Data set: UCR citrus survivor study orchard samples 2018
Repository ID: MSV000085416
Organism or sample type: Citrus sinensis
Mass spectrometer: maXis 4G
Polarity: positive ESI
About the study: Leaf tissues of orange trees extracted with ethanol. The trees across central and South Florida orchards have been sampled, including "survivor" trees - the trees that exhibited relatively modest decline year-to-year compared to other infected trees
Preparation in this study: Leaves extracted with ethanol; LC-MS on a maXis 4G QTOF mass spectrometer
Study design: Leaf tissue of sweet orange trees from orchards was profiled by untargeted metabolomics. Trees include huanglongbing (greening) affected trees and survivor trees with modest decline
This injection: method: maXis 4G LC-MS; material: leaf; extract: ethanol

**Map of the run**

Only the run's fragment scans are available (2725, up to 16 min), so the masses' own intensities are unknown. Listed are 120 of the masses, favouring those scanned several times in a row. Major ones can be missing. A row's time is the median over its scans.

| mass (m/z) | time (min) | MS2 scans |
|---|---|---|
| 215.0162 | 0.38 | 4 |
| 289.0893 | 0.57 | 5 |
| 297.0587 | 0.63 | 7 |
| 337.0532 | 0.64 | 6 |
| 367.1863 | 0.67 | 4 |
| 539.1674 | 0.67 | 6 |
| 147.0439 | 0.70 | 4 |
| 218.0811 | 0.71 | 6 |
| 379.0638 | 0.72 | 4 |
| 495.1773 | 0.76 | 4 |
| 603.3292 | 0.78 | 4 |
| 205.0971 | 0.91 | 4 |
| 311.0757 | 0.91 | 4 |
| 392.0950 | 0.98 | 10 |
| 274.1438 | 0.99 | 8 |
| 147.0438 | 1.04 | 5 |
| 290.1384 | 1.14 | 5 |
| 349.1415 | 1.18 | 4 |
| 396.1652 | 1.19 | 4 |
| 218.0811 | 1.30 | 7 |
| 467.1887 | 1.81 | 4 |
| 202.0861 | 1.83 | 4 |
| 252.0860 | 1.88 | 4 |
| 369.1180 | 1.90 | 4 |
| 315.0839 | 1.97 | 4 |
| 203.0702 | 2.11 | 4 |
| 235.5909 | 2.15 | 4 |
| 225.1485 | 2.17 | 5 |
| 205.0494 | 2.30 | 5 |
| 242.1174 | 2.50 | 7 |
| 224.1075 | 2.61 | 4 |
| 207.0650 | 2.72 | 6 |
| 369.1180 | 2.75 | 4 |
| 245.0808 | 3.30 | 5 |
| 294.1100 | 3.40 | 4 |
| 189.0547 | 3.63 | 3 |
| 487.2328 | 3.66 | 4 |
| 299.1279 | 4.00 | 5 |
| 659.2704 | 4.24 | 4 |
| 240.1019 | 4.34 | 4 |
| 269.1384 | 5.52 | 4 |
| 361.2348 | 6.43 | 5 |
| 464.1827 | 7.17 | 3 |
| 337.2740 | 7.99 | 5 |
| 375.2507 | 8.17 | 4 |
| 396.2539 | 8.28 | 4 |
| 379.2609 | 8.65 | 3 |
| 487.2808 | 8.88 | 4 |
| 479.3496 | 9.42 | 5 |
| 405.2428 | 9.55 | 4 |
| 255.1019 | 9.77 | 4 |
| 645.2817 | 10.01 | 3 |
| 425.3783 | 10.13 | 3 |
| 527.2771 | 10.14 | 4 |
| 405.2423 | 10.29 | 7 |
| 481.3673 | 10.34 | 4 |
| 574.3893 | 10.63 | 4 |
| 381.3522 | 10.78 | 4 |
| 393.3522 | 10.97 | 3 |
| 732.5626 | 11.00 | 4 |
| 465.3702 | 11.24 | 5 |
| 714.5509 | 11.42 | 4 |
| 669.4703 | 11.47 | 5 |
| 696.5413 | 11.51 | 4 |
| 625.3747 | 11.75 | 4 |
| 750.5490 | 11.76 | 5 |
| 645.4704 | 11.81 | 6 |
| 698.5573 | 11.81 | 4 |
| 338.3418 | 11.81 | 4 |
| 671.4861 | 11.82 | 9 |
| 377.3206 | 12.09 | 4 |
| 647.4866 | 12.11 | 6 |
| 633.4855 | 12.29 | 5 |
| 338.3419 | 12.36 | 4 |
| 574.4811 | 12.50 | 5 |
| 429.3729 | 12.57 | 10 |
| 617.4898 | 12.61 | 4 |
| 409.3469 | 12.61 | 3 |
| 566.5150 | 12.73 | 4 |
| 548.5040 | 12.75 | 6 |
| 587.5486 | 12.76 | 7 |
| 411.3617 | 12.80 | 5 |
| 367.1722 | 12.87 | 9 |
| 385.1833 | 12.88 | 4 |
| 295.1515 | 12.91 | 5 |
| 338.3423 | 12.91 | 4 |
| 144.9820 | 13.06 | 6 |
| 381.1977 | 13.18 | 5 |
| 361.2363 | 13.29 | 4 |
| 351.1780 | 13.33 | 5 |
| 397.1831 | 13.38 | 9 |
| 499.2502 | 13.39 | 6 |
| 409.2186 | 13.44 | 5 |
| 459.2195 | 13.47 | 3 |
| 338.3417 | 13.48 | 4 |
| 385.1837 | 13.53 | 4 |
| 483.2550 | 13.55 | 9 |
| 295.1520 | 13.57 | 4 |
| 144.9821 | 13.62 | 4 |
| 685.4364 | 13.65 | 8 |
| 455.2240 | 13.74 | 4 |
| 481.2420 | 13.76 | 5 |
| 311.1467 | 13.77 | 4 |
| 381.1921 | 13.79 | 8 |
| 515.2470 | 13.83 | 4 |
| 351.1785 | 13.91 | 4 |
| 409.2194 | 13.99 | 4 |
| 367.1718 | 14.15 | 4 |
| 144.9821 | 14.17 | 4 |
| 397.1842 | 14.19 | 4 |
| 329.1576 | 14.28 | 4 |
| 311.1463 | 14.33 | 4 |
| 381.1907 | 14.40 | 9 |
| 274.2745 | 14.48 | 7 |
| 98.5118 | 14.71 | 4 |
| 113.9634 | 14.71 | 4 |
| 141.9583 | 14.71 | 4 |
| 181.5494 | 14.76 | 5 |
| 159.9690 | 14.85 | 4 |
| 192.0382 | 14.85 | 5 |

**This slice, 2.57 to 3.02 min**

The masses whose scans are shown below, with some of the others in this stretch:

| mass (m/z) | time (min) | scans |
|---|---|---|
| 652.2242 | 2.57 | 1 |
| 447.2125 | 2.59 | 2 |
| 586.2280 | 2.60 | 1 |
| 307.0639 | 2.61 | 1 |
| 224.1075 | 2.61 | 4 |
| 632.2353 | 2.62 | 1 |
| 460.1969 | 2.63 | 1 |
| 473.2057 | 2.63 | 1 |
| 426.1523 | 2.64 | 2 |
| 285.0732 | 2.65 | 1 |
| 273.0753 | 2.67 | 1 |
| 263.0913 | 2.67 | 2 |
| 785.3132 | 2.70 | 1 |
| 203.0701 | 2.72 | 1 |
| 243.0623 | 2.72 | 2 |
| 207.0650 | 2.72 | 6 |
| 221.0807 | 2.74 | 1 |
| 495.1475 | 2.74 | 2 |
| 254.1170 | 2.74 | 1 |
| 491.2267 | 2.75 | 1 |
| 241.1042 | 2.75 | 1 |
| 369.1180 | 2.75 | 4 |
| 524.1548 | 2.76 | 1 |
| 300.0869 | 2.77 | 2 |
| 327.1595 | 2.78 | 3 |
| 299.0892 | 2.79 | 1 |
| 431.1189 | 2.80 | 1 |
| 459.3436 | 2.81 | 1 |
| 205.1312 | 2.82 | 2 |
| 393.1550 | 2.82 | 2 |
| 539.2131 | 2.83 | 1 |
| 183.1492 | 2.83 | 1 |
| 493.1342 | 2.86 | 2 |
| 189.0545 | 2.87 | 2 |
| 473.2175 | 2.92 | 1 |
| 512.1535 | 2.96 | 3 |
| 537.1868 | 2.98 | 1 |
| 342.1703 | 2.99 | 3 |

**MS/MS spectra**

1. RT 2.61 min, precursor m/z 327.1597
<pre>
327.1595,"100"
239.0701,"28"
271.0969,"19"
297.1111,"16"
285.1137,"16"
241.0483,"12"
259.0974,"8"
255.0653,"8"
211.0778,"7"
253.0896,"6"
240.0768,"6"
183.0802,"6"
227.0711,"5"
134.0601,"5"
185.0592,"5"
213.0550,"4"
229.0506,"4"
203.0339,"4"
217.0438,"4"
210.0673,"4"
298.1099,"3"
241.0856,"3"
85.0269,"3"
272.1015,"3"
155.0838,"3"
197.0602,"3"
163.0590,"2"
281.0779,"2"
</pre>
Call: C20H23O4+; most likely C20H22O4 as [M+H]+. No structure assigned. (p = 0.97).
Peaks:
  327.1595 C20H23O4+ (precursor)
  297.1111 C18H17O4+
  271.0969 C16H15O4+
  259.0974 C15H15O4+
  255.0653 C15H11O4+
  241.0856 C15H13O3+
  241.0483 C14H9O4+
  240.0768 C15H12O3+•
  239.0701 C15H11O3+
  227.0711 C14H11O3+
  213.0550 C13H9O3+
  210.0673 C14H10O2+•
  203.0339 C11H7O4+
  197.0602 C13H9O2+
  185.0592 C12H9O2+
  183.0802 C13H11O+
Candidates for C20H22O4 [M+H]+, with the chance of each:
  Dentatin, C=CC(C)(C)c1c2c(c(OC)c3ccc(=O)oc13)C=CC(C)(C)O2: 0.29
  C=CC(C)(C)c1c(OC)c2c(c3ccc(=O)oc13)OC(C)(C)C=C2: 0.17
  something else: 0.54

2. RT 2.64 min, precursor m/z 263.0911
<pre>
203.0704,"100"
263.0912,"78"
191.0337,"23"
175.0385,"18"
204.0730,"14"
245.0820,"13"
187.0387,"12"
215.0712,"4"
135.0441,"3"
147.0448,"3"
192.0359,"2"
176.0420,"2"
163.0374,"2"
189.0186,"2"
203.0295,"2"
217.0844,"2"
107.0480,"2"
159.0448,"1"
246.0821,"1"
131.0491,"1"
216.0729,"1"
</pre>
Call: C14H15O5+; most likely C14H14O5 as [M+H]+. No structure assigned. (p = 1.00). Class: Coumarins and derivatives.
Peaks:
  263.0912 C14H15O5+ (precursor)
  203.0704 C12H11O3+
  191.0337 C10H7O4+
  187.0387 C11H7O3+
  175.0385 C10H7O3+

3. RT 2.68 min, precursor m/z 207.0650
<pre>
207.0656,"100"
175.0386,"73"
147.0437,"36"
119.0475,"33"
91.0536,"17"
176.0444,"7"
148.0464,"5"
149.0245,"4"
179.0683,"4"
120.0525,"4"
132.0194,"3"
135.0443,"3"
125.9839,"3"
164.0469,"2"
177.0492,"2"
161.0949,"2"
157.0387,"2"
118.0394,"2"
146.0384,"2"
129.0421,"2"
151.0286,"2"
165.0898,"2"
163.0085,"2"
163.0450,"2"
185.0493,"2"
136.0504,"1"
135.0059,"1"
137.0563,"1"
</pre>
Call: C11H11O4+; most likely C11H10O4 as [M+H]+. No structure assigned. A better scan would help confirm this. (p = 0.77).
Peaks:
  207.0656 C11H11O4+ (precursor)
  175.0386 C10H7O3+
  147.0437 C9H7O2+
  135.0443 C8H7O2+
  91.0536 C7H7+

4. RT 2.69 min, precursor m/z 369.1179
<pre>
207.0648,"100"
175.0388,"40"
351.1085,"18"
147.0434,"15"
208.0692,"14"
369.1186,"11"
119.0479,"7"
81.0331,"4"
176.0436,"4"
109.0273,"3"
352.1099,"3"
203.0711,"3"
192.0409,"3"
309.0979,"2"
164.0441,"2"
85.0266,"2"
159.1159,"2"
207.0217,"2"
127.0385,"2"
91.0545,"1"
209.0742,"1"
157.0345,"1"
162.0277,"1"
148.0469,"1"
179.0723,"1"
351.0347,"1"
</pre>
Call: Composition C17H21O9+; not identified further. (p = 1.00). Class: Cinnamic acids and derivatives.
Peaks:
  369.1186 C17H21O9+ (precursor)
  351.1085 C17H19O8+
  207.0648 C11H11O4+
  175.0388 C10H7O3+
  147.0434 C9H7O2+
  81.0331 C5H5O+

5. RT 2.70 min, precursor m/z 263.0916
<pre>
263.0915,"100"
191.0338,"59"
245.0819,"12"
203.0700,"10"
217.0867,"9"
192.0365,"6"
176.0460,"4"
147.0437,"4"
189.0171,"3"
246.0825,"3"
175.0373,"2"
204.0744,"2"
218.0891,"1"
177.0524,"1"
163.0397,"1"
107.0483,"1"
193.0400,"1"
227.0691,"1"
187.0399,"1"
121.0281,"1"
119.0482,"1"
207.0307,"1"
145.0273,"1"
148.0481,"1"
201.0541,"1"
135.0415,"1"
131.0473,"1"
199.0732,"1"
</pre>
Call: C14H15O5+; most likely C14H14O5 as [M+H]+. No structure assigned. (p = 0.96).
Peaks:
  263.0915 C14H15O5+ (precursor)
  217.0867 C13H13O3+
  203.0700 C12H11O3+
  191.0338 C10H7O4+
  147.0437 C9H7O2+
Candidates for C14H14O5 [M+H]+, with the chance of each:
  Khellactone, CC1(C)Oc2ccc3ccc(=O)oc3c2C(O)C1O: 0.26
  Rutaretin, CC(C)(O)C1Cc2cc3ccc(=O)oc3c(O)c2O1: 0.11
  CC1(C)Oc2ccc3c(=O)ccoc3c2C(O)C1O: 0.09
  Smyrindiol, CC(C)(O)C1Oc2cc3oc(=O)ccc3cc2C1O: 0.05
  CC1(C)Oc2cc3oc(=O)ccc3cc2C(O)C1O: 0.03
  something else: 0.46

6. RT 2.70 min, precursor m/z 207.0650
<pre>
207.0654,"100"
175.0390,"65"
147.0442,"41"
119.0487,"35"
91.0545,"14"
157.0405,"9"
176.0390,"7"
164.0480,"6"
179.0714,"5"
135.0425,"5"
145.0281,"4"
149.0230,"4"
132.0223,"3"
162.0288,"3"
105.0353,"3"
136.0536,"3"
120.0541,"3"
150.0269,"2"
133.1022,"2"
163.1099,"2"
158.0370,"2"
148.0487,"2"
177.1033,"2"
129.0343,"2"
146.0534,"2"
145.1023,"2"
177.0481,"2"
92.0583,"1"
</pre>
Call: [M+H-H2O]+ of C11H12O5, probably Sinapic acid, COc1cc(C=CC(=O)O)cc(OC)c1O. (p = 0.82). Class: Cinnamic acids and derivatives.
Peaks:
  207.0654 C11H11O4+ (precursor)
  175.0390 C10H7O3+
  149.0230 C8H5O3+
  147.0442 C9H7O2+ coumaroyl acylium
  145.0281 C9H5O2+
  119.0487 C8H7O+
  91.0545 C7H7+ benzyl/tropylium
Candidates for C11H12O5 [M+H-H2O]+, with the chance of each:
  Sinapic acid, COc1cc(C=CC(=O)O)cc(OC)c1O: 0.82
  something else: 0.18

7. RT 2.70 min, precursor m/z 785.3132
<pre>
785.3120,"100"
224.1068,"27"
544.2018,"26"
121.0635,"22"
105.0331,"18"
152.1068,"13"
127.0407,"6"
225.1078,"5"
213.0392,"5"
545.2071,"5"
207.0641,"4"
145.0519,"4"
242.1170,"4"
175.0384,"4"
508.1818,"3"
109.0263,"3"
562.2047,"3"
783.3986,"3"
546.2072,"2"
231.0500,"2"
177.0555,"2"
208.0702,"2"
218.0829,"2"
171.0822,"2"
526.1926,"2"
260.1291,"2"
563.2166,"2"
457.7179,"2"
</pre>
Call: Fragments with one fitting formula: 152.1068 C9H14NO+. No confident formula. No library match.

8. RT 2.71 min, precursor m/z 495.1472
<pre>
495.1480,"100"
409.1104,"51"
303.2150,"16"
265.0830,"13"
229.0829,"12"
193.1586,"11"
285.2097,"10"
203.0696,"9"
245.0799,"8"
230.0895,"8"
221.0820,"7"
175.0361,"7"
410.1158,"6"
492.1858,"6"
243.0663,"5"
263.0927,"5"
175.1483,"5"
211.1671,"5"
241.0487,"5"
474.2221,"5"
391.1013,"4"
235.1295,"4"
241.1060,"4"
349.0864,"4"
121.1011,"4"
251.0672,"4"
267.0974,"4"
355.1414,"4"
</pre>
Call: Composition C21H28NaO12+; not identified further. (p = 0.93).
Peaks:
  495.1480 C21H28NaO12+ (precursor)
  265.0830 C15H14NaO3+
  251.0672 C14H12NaO3+
  245.0799 C14H13O4+
  241.1060 C12H17O5+
  241.0487 C14H9O4+
  235.1295 C12H20NaO3+
  229.0829 C12H14NaO3+
  203.0696 C12H11O3+
  193.1586 C13H21O+
  175.1483 C13H19+
  175.0361 C8H8NaO3+
  121.1011 C9H13+

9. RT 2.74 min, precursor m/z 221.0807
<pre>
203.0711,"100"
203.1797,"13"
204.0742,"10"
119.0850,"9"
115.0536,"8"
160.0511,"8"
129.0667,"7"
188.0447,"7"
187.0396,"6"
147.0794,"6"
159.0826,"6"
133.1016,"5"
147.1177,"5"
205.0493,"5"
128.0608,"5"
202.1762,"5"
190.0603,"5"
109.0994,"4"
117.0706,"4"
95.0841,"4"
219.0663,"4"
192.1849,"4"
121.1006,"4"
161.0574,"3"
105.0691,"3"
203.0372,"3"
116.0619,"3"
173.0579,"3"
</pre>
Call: C12H13O4+; most likely C12H12O4 as [M+H]+. No structure assigned. (p = 0.77).
Peaks:
  205.0493 C11H9O4+
  203.0711 C12H11O3+
  187.0396 C11H7O3+
  147.0794 C10H11O+
  133.1016 C10H13+
  119.0850 C9H11+
  117.0706 C9H9+
  115.0536 C9H7+

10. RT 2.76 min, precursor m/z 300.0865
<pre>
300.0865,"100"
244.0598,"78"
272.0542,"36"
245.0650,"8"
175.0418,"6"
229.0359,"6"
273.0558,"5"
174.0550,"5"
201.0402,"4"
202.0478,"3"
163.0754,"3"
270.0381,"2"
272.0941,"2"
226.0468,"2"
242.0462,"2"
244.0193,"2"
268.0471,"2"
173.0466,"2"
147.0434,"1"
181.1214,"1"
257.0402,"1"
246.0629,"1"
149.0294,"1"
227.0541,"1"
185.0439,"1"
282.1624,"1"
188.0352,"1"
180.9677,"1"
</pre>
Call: C16H14NO5+; most likely C16H13NO5 as [M+H]+. No structure assigned. (p = 0.91).
Peaks:
  300.0865 C16H14NO5+ (precursor)
  272.0542 C14H10NO5+
  244.0598 C13H10NO4+
  174.0550 C10H8NO2+

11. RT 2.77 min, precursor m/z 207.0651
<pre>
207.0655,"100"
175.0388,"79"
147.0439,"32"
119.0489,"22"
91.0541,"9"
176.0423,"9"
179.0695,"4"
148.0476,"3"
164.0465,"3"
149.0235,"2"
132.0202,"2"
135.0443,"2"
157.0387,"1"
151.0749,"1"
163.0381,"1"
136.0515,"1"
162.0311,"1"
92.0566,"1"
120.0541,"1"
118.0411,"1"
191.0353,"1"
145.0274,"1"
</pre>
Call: Composition C11H11O4+; not identified further. (p = 1.00). Class: Cinnamic acids and derivatives.
Peaks:
  207.0655 C11H11O4+ (precursor)
  179.0695 C10H11O3+
  175.0388 C10H7O3+
  147.0439 C9H7O2+
  119.0489 C8H7O+
  91.0541 C7H7+

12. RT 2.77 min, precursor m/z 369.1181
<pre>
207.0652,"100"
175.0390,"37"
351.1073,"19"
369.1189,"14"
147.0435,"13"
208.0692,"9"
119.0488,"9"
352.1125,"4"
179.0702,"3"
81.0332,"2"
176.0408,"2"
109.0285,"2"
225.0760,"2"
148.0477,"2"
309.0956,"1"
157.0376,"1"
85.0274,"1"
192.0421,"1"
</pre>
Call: Composition C17H21O9+; not identified further. (p = 1.00). Class: Cinnamic acids and derivatives.
Peaks:
  369.1189 C17H21O9+ (precursor)
  351.1073 C17H19O8+
  207.0652 C11H11O4+
  175.0390 C10H7O3+
  147.0435 C9H7O2+
  119.0488 C8H7O+

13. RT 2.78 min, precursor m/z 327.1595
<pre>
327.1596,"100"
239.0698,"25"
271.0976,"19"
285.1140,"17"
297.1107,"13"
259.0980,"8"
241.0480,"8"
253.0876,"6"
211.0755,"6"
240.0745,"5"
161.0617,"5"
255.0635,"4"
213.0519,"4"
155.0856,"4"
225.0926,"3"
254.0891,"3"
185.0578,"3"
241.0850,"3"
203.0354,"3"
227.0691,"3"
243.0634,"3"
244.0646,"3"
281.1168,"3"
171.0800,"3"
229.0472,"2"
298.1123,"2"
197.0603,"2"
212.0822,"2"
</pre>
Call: C20H23O4+; most likely C20H22O4 as [M+H]+. No structure assigned. (p = 0.96).
Peaks:
  327.1596 C20H23O4+ (precursor)
  297.1107 C18H17O4+
  281.1168 C18H17O3+
  271.0976 C16H15O4+
  255.0635 C15H11O4+
  241.0850 C15H13O3+
  241.0480 C14H9O4+
  239.0698 C15H11O3+
  227.0691 C14H11O3+
  211.0755 C14H11O2+
  197.0603 C13H9O2+
  171.0800 C12H11O+
  155.0856 C12H11+
Candidates for C20H22O4 [M+H]+, with the chance of each:
  Dentatin, C=CC(C)(C)c1c2c(c(OC)c3ccc(=O)oc13)C=CC(C)(C)O2: 0.29
  C=CC(C)(C)c1c(OC)c2c(c3ccc(=O)oc13)OC(C)(C)C=C2: 0.17
  something else: 0.54

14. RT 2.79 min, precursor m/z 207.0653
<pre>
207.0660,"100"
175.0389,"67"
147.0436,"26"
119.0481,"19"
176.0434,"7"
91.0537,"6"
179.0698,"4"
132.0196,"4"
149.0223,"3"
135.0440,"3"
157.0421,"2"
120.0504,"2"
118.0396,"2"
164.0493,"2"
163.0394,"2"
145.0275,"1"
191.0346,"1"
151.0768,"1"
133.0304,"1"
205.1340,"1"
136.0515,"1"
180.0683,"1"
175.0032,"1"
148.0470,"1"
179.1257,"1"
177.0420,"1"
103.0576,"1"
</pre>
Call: Composition C11H11O4+; not identified further. (p = 1.00). Class: Cinnamic acids and derivatives.
Peaks:
  207.0660 C11H11O4+ (precursor)
  179.0698 C10H11O3+
  175.0389 C10H7O3+
  149.0223 C8H5O3+
  147.0436 C9H7O2+
  135.0440 C8H7O2+
  119.0481 C8H7O+
  91.0537 C7H7+

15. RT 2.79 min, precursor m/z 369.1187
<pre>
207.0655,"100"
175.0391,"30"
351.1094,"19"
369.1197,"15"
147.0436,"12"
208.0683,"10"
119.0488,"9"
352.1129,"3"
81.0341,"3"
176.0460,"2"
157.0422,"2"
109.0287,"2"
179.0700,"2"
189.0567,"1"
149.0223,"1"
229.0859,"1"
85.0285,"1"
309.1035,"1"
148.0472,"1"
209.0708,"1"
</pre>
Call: Composition C17H21O9+; not identified further. (p = 1.00). Class: Cinnamic acids and derivatives.
Peaks:
  369.1197 C17H21O9+ (precursor)
  207.0655 C11H11O4+
  175.0391 C10H7O3+
  147.0436 C9H7O2+
  119.0488 C8H7O+

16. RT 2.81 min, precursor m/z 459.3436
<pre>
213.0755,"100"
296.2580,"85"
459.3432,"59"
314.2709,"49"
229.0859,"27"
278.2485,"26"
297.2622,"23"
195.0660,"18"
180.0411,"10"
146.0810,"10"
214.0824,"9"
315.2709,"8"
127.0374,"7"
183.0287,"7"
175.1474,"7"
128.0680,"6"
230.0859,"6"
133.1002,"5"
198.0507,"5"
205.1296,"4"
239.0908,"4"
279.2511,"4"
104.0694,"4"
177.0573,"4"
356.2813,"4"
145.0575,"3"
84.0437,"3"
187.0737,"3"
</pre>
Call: C24H47N2O6+; most likely C24H46N2O6 as [M+H]+. No structure assigned. (p = 0.96). Class: Organooxygen compounds.
Peaks:
  459.3432 C24H47N2O6+ (precursor)
  314.2709 C21H34N2+•
  296.2580 C18H34NO2+
  278.2485 C18H32NO+
  239.0908 C12H15O5+
  229.0859 C14H13O3+
  213.0755 C10H13O5+
  195.0660 C10H11O4+
  183.0287 C8H7O5+
  175.1474 C13H19+
  146.0810 C6H12NO3+
  133.1002 C10H13+

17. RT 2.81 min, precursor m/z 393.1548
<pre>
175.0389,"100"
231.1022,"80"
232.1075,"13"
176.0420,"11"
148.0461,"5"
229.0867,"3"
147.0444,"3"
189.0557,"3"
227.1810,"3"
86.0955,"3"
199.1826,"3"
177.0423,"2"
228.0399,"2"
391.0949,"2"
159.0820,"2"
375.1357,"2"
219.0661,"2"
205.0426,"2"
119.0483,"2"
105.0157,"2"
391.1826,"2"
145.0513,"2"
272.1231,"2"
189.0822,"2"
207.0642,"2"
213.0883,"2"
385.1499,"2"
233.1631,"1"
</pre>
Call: C20H25O8+; most likely C20H24O8 as [M+H]+. No structure assigned. (p = 0.90). Class: Coumarins and derivatives.
Peaks:
  231.1022 C14H15O3+
  175.0389 C10H7O3+
Candidates for C20H24O8 [M+H]+, with the chance of each:
  CC(C)=CCc1cc2ccc(=O)oc2cc1OC1OC(CO)C(O)C(O)C1O: 0.14
  CC(C)=CCc1c(OC2(O)C(CO)OCC(O)C2O)ccc2ccc(=O)oc12: 0.07
  CC(C)=CCc1ccc2oc(=O)c(OC3OC(CO)C(O)C(O)C3O)cc2c1: 0.05
  CC(C)=CCc1c(OC2OC(CO)C(O)C(O)C2O)ccc2ccc(=O)oc12: 0.04
  something else: 0.70

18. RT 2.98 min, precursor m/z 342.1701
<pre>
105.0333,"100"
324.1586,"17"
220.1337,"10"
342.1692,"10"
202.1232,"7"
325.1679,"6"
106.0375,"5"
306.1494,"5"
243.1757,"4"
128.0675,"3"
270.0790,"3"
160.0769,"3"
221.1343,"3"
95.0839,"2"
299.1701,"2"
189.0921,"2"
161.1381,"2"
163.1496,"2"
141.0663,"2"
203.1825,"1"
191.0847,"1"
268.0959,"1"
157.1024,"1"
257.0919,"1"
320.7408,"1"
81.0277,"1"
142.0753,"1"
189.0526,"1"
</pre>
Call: Composition C20H24NO4+; not identified further. (p = 1.00).
Peaks:
  342.1692 C20H24NO4+ (precursor)
  324.1586 C20H22NO3+
  306.1494 C20H20NO2+
  220.1337 C13H18NO2+
  202.1232 C13H16NO+
  105.0333 C7H5O+

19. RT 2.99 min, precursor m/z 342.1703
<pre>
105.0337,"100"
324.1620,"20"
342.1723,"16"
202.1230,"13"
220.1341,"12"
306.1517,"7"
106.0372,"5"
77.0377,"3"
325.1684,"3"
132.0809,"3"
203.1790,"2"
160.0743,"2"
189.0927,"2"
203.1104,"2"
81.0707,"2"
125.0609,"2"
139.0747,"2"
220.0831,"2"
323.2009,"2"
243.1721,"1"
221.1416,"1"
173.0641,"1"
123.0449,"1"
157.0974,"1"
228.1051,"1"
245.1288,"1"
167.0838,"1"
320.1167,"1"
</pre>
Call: Composition C20H24NO4+; not identified further. (p = 1.00).
Peaks:
  342.1723 C20H24NO4+ (precursor)
  220.1341 C13H18NO2+
  202.1230 C13H16NO+
  105.0337 C7H5O+

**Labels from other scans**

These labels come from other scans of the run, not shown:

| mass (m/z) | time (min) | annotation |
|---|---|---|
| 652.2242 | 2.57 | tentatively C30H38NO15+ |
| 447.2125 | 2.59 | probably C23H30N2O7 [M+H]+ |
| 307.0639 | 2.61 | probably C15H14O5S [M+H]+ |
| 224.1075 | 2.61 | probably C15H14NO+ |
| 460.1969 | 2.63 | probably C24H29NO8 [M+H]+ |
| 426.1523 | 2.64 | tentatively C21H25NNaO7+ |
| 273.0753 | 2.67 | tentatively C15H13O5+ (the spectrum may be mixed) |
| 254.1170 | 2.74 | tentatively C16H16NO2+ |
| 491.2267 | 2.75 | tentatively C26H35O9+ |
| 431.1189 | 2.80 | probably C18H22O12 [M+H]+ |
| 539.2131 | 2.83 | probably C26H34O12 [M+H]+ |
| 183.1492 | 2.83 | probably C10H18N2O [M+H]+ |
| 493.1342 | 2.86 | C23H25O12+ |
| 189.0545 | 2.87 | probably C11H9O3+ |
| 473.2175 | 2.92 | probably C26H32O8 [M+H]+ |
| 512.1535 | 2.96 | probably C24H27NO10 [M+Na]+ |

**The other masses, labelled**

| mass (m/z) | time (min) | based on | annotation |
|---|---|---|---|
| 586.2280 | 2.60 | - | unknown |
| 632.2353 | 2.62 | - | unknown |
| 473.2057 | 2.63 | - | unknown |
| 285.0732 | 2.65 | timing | probably [M+Na]+ of the molecule that gives 263.0913 (C14H14O5) |
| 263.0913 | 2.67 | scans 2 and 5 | probably C14H14O5 [M+H]+ |
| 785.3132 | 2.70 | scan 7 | unknown |
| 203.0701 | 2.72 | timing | probably [M+H-H2O]+ of the molecule that gives 221.0807 (C12H12O4) |
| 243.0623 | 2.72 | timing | probably [M+Na]+ of the molecule that gives 221.0807 (C12H12O4) |
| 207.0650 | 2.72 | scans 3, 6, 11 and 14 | likely Sinapic acid, C11H12O5 [M+H-H2O]+ |
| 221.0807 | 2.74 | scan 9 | probably C12H12O4 [M+H]+ |
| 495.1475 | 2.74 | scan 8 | C21H28NaO12+ |
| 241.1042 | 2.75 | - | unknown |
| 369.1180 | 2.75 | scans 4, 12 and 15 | C17H21O9+ |
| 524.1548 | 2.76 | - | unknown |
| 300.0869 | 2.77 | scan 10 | probably C16H13NO5 [M+H]+ |
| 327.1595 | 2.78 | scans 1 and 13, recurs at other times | probably C20H22O4 [M+H]+ (perhaps background, or a peak's tail) |
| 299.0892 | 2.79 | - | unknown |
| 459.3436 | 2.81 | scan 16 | probably C24H46N2O6 [M+H]+ |
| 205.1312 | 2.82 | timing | probably [M+Na]+ of the molecule that gives 183.1492 (C10H18N2O) |
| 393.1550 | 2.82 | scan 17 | probably C20H24O8 [M+H]+ |
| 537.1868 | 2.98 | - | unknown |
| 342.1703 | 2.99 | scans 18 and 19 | C20H24NO4+ |

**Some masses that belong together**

- At 2.67 min, 2 masses probably come from one molecule, C14H14O5: 263.0913 [M+H]+ and 285.0732 [M+Na]+.
- At 2.74 min, 3 masses probably come from one molecule, C12H12O4: 221.0807 [M+H]+, 243.0623 [M+Na]+ and 203.0701 [M+H-H2O]+.
- At 2.83 min, 2 masses probably come from one molecule, C10H18N2O: 183.1492 [M+H]+ and 205.1312 [M+Na]+.